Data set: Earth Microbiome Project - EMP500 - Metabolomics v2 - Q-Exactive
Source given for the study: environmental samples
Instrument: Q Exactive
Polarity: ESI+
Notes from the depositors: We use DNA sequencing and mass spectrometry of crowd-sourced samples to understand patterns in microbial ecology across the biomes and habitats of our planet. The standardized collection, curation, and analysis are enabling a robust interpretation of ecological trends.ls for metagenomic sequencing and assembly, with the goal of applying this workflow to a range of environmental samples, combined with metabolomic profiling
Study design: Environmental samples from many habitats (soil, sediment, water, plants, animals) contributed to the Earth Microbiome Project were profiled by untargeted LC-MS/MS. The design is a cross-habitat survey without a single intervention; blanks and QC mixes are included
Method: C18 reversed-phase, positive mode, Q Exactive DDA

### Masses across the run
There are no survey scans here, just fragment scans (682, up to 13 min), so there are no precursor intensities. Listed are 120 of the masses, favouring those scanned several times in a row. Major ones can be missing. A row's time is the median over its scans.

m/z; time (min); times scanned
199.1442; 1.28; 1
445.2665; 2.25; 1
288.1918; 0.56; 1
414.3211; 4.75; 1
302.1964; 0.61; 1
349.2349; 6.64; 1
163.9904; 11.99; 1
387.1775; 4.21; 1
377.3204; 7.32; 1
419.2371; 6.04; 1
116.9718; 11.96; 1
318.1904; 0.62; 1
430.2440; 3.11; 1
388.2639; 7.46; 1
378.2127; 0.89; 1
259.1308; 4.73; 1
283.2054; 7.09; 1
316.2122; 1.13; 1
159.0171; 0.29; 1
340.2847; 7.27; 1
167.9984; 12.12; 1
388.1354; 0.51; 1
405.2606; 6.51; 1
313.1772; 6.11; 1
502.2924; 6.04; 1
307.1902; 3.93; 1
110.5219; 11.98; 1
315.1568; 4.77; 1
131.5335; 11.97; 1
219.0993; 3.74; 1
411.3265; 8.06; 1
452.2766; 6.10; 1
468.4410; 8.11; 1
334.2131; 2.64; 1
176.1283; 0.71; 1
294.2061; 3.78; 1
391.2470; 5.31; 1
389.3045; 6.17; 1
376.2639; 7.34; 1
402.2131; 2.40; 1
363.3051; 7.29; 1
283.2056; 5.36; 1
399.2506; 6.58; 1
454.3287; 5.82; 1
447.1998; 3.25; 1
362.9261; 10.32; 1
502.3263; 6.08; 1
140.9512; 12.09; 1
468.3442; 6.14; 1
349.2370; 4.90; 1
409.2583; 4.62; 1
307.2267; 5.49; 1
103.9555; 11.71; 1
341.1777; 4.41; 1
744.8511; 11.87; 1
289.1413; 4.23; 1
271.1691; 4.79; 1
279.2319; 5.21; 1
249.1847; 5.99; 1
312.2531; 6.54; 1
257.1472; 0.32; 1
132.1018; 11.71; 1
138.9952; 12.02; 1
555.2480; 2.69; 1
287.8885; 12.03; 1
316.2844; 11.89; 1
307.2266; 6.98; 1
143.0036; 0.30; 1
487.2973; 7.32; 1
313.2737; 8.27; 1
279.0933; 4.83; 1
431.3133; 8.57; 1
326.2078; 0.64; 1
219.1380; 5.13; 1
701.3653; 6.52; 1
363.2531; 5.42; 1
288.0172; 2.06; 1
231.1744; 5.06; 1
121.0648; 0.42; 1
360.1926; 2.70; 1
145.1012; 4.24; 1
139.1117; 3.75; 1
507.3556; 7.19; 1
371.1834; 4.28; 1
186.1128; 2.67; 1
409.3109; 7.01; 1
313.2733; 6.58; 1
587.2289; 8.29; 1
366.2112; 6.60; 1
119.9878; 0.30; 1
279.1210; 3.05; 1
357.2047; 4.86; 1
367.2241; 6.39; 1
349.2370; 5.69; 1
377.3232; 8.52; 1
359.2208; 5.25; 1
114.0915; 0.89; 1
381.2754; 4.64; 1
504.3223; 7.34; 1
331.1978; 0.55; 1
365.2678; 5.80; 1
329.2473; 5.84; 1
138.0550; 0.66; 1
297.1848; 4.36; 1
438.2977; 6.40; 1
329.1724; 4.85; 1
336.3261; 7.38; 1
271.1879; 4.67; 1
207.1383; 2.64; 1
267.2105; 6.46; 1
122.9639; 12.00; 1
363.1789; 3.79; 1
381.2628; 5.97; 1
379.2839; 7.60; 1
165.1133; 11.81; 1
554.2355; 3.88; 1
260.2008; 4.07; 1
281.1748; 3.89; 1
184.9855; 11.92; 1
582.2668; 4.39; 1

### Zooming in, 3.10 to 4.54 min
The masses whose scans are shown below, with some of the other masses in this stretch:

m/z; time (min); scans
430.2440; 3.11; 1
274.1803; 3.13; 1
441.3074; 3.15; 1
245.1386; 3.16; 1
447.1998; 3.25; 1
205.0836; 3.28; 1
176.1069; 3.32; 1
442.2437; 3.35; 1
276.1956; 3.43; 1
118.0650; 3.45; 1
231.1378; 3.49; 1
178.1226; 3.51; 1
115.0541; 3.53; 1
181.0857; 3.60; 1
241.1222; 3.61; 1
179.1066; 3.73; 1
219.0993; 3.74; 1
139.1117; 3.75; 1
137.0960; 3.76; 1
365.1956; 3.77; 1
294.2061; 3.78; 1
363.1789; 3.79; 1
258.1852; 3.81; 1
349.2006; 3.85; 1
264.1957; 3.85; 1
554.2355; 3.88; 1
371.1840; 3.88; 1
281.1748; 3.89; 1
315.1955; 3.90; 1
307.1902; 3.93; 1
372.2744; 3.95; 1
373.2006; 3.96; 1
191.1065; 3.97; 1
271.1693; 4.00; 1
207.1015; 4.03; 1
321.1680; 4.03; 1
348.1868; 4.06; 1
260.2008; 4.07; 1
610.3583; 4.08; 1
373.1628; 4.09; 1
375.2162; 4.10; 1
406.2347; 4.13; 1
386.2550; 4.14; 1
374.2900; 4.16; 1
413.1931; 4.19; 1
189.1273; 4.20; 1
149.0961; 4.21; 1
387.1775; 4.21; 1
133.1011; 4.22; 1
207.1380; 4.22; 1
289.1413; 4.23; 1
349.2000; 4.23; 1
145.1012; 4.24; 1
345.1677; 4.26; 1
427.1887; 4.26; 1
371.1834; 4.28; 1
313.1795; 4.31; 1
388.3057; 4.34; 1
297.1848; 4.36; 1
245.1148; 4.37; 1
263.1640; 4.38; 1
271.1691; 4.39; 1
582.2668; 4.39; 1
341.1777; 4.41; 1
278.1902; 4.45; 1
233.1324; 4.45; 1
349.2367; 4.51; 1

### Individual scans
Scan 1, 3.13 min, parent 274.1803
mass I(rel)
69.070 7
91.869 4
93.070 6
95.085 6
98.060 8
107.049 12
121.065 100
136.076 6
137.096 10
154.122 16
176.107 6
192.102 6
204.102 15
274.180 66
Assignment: Composition C17H24NO2+; not identified further.
Fragment ions:
69.070 C5H9+
93.070 C7H9+ (loss of C10H15NO2)
95.085 C7H11+ (loss of C10H13NO2)
98.060 C5H8NO+ (loss of C12H16O)
107.049 C7H7O+ (loss of C10H17NO)
121.065 C8H9O+ (loss of C9H15NO)
136.076 C8H10NO+ (loss of C9H14O)
137.096 C9H13O+ (loss of C8H11NO)
154.122 C9H16NO+ (loss of C8H8O)
176.107 C11H14NO+ (loss of C6H10O)
192.102 C11H14NO2+ (loss of C6H10)
204.102 C12H14NO2+ (loss of C5H10)
274.180 C17H24NO2+ (precursor)

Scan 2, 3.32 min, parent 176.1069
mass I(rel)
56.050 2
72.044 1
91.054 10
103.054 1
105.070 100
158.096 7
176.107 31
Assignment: Composition C11H14NO+; not identified further.
Fragment ions:
91.054 C7H7+ (loss of C4H7NO)
105.070 C8H9+ (loss of C3H5NO)
158.096 C11H12N+ (loss of H2O)
176.107 C11H14NO+ (precursor)

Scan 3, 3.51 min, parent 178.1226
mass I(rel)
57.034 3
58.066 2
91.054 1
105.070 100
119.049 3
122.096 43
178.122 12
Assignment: [M+H]+ of C11H15NO, probably N-Phenethylpropionamide, CCC(=O)NCCc1ccccc1.
Fragment ions:
105.070 C8H9+ (loss of C3H7NO)
122.096 C8H12N+ (loss of C3H4O)
178.122 C11H16NO+ (precursor)
Ranked candidates for C11H15NO [M+H]+:
0.77 N-Phenethylpropionamide, CCC(=O)NCCc1ccccc1
0.23 something else

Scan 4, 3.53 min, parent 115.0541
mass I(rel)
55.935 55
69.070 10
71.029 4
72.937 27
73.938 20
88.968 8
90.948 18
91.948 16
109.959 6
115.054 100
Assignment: Reads as inorganic or metal-containing ion.

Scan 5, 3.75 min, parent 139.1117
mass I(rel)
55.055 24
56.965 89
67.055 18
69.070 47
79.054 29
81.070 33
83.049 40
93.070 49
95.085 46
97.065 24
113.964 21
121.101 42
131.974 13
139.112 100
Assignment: Composition C9H15O+; not identified further.
Fragment ions:
55.055 C4H7+ (loss of C5H8O)
67.055 C5H7+ (loss of C4H8O)
69.070 C5H9+ (loss of C4H6O)
79.054 C6H7+ (loss of C3H8O)
81.070 C6H9+ (loss of C3H6O)
83.049 C5H7O+ (loss of C4H8)
93.070 C7H9+ (loss of C2H6O)
95.085 C7H11+ (loss of C2H4O)
97.065 C6H9O+ (loss of C3H6)
121.101 C9H13+ (loss of H2O)
139.112 C9H15O+ (precursor)
Ranked candidates:
0.10 Trans,cis-2,6-Nonadienal, CCC=CCCC=CC=O as [M+H]+
0.05 4-Hydroxynonenal, CCCCCC(O)C=CC=O as [M+H-H2O]+
0.03 2-prop-2-enylcyclohexan-1-one, C=CCC1CCCCC1=O as [M+H]+
0.82 something else

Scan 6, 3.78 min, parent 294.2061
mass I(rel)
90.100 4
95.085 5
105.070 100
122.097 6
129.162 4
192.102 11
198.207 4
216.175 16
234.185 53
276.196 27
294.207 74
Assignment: Likely formula C17H27NO3 ([M+H]+, ion C17H28NO3+).
Fragment ions:
95.085 C7H11+ (loss of C10H17NO3)
105.070 C8H9+ (loss of C9H19NO3)
122.097 C8H12N+ (loss of C9H16O3)
192.102 C11H14NO2+ (loss of C6H14O)
216.175 C15H22N+ (loss of C2H6O3)
234.185 C15H24NO+ (loss of C2H4O2)
276.196 C17H26NO2+ (loss of H2O)
294.207 C17H28NO3+ (precursor)

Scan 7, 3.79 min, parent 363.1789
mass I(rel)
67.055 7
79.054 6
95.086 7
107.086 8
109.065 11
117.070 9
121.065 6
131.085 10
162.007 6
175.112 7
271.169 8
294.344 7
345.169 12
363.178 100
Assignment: Tentative composition C18H28NaO6+. A better scan would help confirm this.
Fragment ions:
67.055 C5H7+
79.054 C6H7+
95.086 C7H11+
107.086 C8H11+
109.065 C7H9O+
117.070 C9H9+
121.065 C8H9O+
131.085 C10H11+
175.112 C12H15O+ (loss of C6H13NaO5)
271.169 C18H23O2+
363.178 C18H28NaO6+ (precursor)

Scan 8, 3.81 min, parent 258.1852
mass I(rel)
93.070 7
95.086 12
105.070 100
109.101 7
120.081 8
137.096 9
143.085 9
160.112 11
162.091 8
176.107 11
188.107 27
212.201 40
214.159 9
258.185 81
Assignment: Composition C17H24NO+; not identified further.
Fragment ions:
93.070 C7H9+ (loss of C10H15NO)
95.086 C7H11+ (loss of C10H13NO)
105.070 C8H9+ (loss of C9H15NO)
109.101 C8H13+ (loss of C9H11NO)
120.081 C8H10N+ (loss of C9H14O)
137.096 C9H13O+ (loss of C8H11N)
143.085 C11H11+ (loss of C6H13NO)
160.112 C11H14N+ (loss of C6H10O)
162.091 C10H12NO+ (loss of C7H12)
176.107 C11H14NO+ (loss of C6H10)
188.107 C12H14NO+ (loss of C5H10)
214.159 C15H20N+ (loss of C2H4O)
258.185 C17H24NO+ (precursor)

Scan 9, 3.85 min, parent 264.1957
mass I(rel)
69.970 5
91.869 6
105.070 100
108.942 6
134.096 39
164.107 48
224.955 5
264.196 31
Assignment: Likely formula C16H25NO2 ([M+H]+, ion C16H26NO2+).
Fragment ions:
105.070 C8H9+ (loss of C8H17NO2)
134.096 C9H12N+ (loss of C7H14O2)
164.107 C10H14NO+ (loss of C6H12O)
264.196 C16H26NO2+ (precursor)

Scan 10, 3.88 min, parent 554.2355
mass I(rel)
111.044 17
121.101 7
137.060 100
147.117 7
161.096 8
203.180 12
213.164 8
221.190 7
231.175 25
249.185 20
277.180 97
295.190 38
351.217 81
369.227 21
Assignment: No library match. Tentative formulas, best first: C23H41NO12P+, score 0.42; C28H37NNaO9+, score 0.12. Fragments with one fitting formula: 147.117 C11H15+, 137.060 C8H9O2+, 121.101 C9H13+, 111.044 C6H7O2+.

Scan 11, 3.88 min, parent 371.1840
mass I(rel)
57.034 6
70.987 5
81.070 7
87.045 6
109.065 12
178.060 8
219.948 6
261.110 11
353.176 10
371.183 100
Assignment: Tentative composition C20H28NaO5+. A better scan would help confirm this.
Fragment ions:
57.034 C3H5O+
81.070 C6H9+
87.045 C4H7O2+
109.065 C7H9O+
261.110 C13H18NaO4+ (loss of C7H10O)
371.183 C20H28NaO5+ (precursor)

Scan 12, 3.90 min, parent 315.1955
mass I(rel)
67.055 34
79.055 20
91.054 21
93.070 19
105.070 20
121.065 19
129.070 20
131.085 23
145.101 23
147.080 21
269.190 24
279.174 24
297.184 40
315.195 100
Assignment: Composition C20H27O3+; not identified further.
Fragment ions:
67.055 C5H7+
79.055 C6H7+
91.054 C7H7+
93.070 C7H9+
105.070 C8H9+
121.065 C8H9O+ (loss of C12H18O2)
129.070 C10H9+ (loss of C10H18O3)
131.085 C10H11+ (loss of C10H16O3)
145.101 C11H13+ (loss of C9H14O3)
147.080 C10H11O+ (loss of C10H16O2)
269.190 C19H25O+ (loss of CH2O2)
279.174 C20H23O+ (loss of 2 H2O)
315.195 C20H27O3+ (precursor)
Ranked candidates for C20H28O4 [M+H-H2O]+:
0.10 Delta(12)-prostaglandin J3, CCC=CCC(O)CC=C1C(=O)C=CC1CC=CCCCC(=O)O
0.08 Prostaglandin A3, CCC=CCC(O)C=CC1C=CC(=O)C1CC=CCCCC(=O)O
0.82 something else

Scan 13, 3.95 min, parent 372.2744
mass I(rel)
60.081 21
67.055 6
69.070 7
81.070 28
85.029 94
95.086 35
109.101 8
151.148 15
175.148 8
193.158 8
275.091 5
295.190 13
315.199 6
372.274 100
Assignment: [M+H]+ of CAR 13:1;O, C20H37NO5 (rule-based lipid annotation).
Fragment ions:
60.081 C3H10N+
67.055 C5H7+
69.070 C5H9+
81.070 C6H9+
85.029 C4H5O2+
95.086 C7H11+
109.101 C8H13+
151.148 C11H19+
175.148 C13H19+
193.158 C13H21O+ (loss of C7H17NO4)
295.190 C17H27O4+
372.274 C20H38NO5+ (precursor)

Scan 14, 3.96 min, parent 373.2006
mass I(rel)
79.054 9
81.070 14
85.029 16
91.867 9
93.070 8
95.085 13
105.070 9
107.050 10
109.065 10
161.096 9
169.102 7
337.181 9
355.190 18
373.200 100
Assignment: Composition C22H29O5+; not identified further.
Fragment ions:
79.054 C6H7+
81.070 C6H9+
85.029 C4H5O2+
93.070 C7H9+
95.085 C7H11+
105.070 C8H9+
107.050 C7H7O+
109.065 C7H9O+
161.096 C11H13O+
169.102 C13H13+
355.190 C22H27O4+ (loss of H2O)
373.200 C22H29O5+ (precursor)

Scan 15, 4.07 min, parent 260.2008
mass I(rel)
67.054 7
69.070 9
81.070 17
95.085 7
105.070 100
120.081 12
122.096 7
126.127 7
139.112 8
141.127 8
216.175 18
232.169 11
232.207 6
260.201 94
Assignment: Composition C17H26NO+; not identified further.
Fragment ions:
67.054 C5H7+ (loss of C12H19NO)
69.070 C5H9+ (loss of C12H17NO)
81.070 C6H9+ (loss of C11H17NO)
95.085 C7H11+ (loss of C10H15NO)
105.070 C8H9+ (loss of C9H17NO)
120.081 C8H10N+ (loss of C9H16O)
122.096 C8H12N+ (loss of C9H14O)
126.127 C8H16N+ (loss of C9H10O)
139.112 C9H15O+ (loss of C8H11N)
141.127 C9H17O+ (loss of C8H9N)
216.175 C15H22N+ (loss of C2H4O)
232.169 C15H22NO+ (loss of C2H4)
232.207 C16H26N+ (loss of CO)
260.201 C17H26NO+ (precursor)

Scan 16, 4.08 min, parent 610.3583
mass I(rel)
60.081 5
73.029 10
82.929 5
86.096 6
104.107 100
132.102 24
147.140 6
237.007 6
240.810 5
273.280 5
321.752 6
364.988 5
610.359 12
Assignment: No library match. Tentative formulas, best first: C32H52NO10+, score 0.73. If C32H52NO10+: fragments: 273.280 C17H37O2+, 73.029 C3H5O2+.

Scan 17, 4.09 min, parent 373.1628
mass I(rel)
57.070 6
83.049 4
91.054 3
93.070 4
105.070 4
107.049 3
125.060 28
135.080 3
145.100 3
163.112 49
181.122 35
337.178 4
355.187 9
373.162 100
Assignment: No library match. No formula scored well. Fragments with one fitting formula: 163.112 C11H15O+, 135.080 C9H11O+, 125.060 C7H9O2+, 107.049 C7H7O+, 105.070 C8H9+, 93.070 C7H9+, 91.054 C7H7+, 83.049 C5H7O+.

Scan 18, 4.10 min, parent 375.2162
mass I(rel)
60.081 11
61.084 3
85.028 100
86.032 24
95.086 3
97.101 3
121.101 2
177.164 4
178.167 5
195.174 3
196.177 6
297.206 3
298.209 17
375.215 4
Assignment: Tentative composition C22H31O5+. This ion alone may not settle the call.
Fragment ions:
85.028 C4H5O2+
375.215 C22H31O5+ (precursor)

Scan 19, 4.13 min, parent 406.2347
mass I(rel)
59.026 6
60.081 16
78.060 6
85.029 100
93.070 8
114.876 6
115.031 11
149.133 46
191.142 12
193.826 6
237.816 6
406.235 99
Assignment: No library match. No formula scored well. Fragments with one fitting formula: 149.133 C11H17+, 93.070 C7H9+, 85.029 C4H5O2+, 60.081 C3H10N+. Commonly read as 85.029 (the acylcarnitine marker), though other structures fit.

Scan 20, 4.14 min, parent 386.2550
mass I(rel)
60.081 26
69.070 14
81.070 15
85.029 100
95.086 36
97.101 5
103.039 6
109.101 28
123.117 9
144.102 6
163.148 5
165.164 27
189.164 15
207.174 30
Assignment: [M+H]+ of CAR 13:2;O2, C20H35NO6 (rule-based lipid annotation).
Fragment ions:
60.081 C3H10N+
69.070 C5H9+
81.070 C6H9+
85.029 C4H5O2+
95.086 C7H11+
97.101 C7H13+
103.039 C4H7O3+
109.101 C8H13+
123.117 C9H15+
144.102 C7H14NO2+
163.148 C12H19+
165.164 C12H21+
189.164 C14H21+ (loss of C6H15NO6)
207.174 C14H23O+ (loss of C6H13NO5)

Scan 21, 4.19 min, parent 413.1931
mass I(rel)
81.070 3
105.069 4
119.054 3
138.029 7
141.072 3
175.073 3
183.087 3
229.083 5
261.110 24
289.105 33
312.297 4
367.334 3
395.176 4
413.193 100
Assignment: Likely formula C22H30O6 ([M+Na]+, ion C22H30NaO6+).
Fragment ions:
81.070 C6H9+
105.069 C8H9+
175.073 C9H12NaO2+
229.083 C12H14NaO3+ (loss of C10H16O3)
261.110 C13H18NaO4+ (loss of C9H12O2)
289.105 C14H18NaO5+ (loss of C8H12O)
413.193 C22H30NaO6+ (precursor)
Ranked candidates for C22H30O6 [M+Na]+:
0.23 Neoquassin, COC1=CC(C)C2CC3OC(O)CC4C(C)=C(OC)C(=O)C(C2(C)C1=O)C34C
0.77 something else

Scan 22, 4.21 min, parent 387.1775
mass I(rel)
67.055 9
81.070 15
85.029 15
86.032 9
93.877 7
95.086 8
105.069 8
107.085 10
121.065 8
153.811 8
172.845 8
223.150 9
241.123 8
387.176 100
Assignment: Tentative composition C20H28NaO6+.
Fragment ions:
67.055 C5H7+
81.070 C6H9+
85.029 C4H5O2+
95.086 C7H11+
105.069 C8H9+
107.085 C8H11+
121.065 C8H9O+
241.123 C16H17O2+
387.176 C20H28NaO6+ (precursor)

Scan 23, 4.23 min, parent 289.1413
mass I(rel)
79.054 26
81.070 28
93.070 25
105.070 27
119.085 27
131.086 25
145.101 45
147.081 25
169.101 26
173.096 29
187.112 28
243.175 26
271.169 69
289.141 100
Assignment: Likely formula C15H22O4 ([M+Na]+, ion C15H22NaO4+).
Fragment ions:
79.054 C6H7+
81.070 C6H9+
93.070 C7H9+ (loss of C8H13NaO4)
105.070 C8H9+ (loss of C7H13NaO4)
119.085 C9H11+ (loss of C6H11NaO4)
131.086 C10H11+ (loss of C5H11NaO4)
145.101 C11H13+ (loss of C4H9NaO4)
147.081 C10H11O+ (loss of C5H11NaO3)
169.101 C13H13+
173.096 C12H13O+
187.112 C13H15O+
289.141 C15H22NaO4+ (precursor)

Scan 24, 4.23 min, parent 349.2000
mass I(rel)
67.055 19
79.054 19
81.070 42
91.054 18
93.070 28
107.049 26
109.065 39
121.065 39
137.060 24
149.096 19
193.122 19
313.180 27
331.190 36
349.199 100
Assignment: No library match. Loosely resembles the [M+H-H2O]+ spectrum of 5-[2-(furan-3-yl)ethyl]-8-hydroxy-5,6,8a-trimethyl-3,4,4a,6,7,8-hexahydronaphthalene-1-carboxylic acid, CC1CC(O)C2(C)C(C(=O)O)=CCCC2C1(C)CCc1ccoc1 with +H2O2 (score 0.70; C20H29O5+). Tentative formulas, best first: C20H29O5+, score 0.89. If C20H29O5+: assigned product ions: 331.190 C20H27O4+, 313.180 C20H25O3+, 193.122 C12H17O2+, 149.096 C10H13O+, 137.060 C8H9O2+, 121.065 C8H9O+, 109.065 C7H9O+, 107.049 C7H7O+, 93.070 C7H9+, 91.054 C7H7+, 81.070 C6H9+, 79.054 C6H7+, 67.055 C5H7+. Mass differences fit H2O to 331.190, 2 H2O to 313.180.

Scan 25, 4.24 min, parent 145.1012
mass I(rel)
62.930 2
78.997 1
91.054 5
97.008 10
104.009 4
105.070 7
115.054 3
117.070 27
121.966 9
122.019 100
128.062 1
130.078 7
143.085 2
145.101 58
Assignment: Composition C11H13+; not identified further. Much of the strong signal is not assigned to this ion.

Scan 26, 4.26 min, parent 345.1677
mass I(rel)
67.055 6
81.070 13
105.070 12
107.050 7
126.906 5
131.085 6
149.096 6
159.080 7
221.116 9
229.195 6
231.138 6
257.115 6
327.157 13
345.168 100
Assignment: Tentative composition C18H26NaO5+. This ion alone may not settle the call.
Fragment ions:
67.055 C5H7+
81.070 C6H9+
105.070 C8H9+
107.050 C7H7O+
131.085 C10H11+
149.096 C10H13O+ (loss of C8H13NaO4)
159.080 C11H11O+ (loss of C7H15NaO4)
221.116 C13H17O3+ (loss of C5H9NaO2)
231.138 C15H19O2+ (loss of C3H7NaO3)
257.115 C14H18NaO3+ (loss of C4H8O2)
327.157 C18H24NaO4+ (loss of H2O)
345.168 C18H26NaO5+ (precursor)

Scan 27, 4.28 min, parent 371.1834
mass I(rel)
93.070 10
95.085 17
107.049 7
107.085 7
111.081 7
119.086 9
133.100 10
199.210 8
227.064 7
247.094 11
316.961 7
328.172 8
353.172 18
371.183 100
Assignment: Likely formula C20H28O5 ([M+Na]+, ion C20H28NaO5+). This ion alone may not settle the call.
Fragment ions:
93.070 C7H9+
95.085 C7H11+
107.049 C7H7O+
107.085 C8H11+
111.081 C7H11O+
119.086 C9H11+
133.100 C10H13+
247.094 C12H16NaO4+ (loss of C8H12O)
353.172 C20H26NaO4+ (loss of H2O)
371.183 C20H28NaO5+ (precursor)

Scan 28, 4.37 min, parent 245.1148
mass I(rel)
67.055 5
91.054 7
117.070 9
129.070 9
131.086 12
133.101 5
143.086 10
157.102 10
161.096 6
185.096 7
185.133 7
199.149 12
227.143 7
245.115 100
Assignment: Tentative composition C13H18NaO3+. This ion alone may not settle the call.
Fragment ions:
67.055 C5H7+ (loss of C8H11NaO3)
91.054 C7H7+ (loss of C6H11NaO3)
117.070 C9H9+ (loss of C4H9NaO3)
129.070 C10H9+
131.086 C10H11+ (loss of C3H7NaO3)
133.101 C10H13+ (loss of C3H5NaO3)
143.086 C11H11+
157.102 C12H13+
161.096 C11H13O+ (loss of C2H5NaO2)
185.096 C13H13O+
245.115 C13H18NaO3+ (precursor)

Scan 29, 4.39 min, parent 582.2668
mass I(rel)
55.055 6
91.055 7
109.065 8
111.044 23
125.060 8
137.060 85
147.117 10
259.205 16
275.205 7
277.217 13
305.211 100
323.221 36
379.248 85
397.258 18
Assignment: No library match. No formula scored well. Fragments with one fitting formula: 147.117 C11H15+, 137.060 C8H9O2+, 111.044 C6H7O2+, 109.065 C7H9O+, 91.055 C7H7+.

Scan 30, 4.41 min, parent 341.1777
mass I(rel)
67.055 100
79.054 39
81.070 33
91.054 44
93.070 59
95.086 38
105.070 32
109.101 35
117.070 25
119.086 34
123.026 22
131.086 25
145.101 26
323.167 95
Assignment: Tentative composition C18H29O4S+.
Fragment ions:
67.055 C5H7+
79.054 C6H7+
81.070 C6H9+
91.054 C7H7+
93.070 C7H9+
95.086 C7H11+
105.070 C8H9+
109.101 C8H13+
117.070 C9H9+
119.086 C9H11+
123.026 C7H7S+
131.086 C10H11+
145.101 C11H13+ (loss of C7H16O4S)
323.167 C18H27O3S+ (loss of H2O)

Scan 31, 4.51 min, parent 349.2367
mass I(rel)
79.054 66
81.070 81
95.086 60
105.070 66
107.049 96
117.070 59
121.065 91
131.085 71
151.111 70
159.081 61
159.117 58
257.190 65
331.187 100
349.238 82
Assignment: Tentative composition C21H33O4+.
Fragment ions:
79.054 C6H7+
81.070 C6H9+
95.086 C7H11+
105.070 C8H9+
107.049 C7H7O+
117.070 C9H9+
121.065 C8H9O+
131.085 C10H11+
151.111 C10H15O+ (loss of C11H18O3)
159.081 C11H11O+ (loss of C10H22O3)
159.117 C12H15+ (loss of C9H18O4)
257.190 C18H25O+ (loss of C3H8O3)
349.238 C21H33O4+ (precursor)

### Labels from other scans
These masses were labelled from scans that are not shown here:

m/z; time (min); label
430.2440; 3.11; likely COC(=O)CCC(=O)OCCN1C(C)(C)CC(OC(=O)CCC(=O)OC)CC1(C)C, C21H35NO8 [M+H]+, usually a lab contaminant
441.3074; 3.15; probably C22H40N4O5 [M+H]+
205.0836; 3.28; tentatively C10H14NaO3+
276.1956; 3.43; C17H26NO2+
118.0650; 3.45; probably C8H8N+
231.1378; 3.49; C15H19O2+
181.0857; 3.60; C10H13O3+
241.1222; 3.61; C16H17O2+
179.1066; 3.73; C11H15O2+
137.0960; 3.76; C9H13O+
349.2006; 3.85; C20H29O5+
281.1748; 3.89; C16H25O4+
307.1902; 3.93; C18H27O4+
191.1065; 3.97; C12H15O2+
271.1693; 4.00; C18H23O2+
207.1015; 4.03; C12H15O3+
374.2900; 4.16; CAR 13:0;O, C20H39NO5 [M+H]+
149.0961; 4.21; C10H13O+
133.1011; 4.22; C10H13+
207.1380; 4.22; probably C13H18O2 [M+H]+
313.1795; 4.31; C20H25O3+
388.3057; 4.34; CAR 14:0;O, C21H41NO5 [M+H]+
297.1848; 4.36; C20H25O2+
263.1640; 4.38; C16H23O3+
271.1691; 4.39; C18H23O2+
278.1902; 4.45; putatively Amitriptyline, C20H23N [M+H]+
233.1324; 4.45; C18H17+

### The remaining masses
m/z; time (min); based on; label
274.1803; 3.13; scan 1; C17H24NO2+
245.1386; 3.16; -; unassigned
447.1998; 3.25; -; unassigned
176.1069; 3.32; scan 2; C11H14NO+
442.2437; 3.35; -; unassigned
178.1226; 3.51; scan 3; likely N-Phenethylpropionamide, C11H15NO [M+H]+
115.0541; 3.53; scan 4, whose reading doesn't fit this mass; unassigned
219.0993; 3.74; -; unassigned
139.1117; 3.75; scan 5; C9H15O+
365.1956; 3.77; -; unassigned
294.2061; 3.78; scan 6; probably C17H27NO3 [M+H]+
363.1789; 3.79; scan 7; tentatively C18H28NaO6+
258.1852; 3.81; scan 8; C17H24NO+
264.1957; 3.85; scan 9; probably C16H25NO2 [M+H]+
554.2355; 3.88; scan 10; unassigned
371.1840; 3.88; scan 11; tentatively C20H28NaO5+
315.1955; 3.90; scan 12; C20H27O3+
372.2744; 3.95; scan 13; CAR 13:1;O, C20H37NO5 [M+H]+
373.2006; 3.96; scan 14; C22H29O5+
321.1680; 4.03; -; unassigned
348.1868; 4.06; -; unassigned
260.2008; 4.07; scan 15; C17H26NO+
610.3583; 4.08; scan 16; unassigned
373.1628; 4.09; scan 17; unassigned
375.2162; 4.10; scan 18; tentatively C22H31O5+
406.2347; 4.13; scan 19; unassigned
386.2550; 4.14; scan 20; CAR 13:2;O2, C20H35NO6 [M+H]+
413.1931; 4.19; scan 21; probably C22H30O6 [M+Na]+
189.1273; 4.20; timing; probably [M+H-H2O]+ of the molecule that gives 207.1380 (C13H18O2)
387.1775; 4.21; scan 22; tentatively C20H28NaO6+
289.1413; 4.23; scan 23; probably C15H22O4 [M+Na]+
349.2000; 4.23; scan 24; unassigned
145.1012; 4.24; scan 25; probably C11H13+ (the spectrum may be mixed)
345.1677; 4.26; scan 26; tentatively C18H26NaO5+
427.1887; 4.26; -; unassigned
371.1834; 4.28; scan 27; probably C20H28O5 [M+Na]+
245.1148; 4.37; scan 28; tentatively C13H18NaO3+
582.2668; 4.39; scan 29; unassigned
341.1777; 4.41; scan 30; tentatively C18H29O4S+
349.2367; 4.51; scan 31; tentatively C21H33O4+

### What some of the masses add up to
- At 4.22 min, 2 masses probably come from one molecule, C13H18O2: 207.1380 [M+H]+ and 189.1273 [M+H-H2O]+.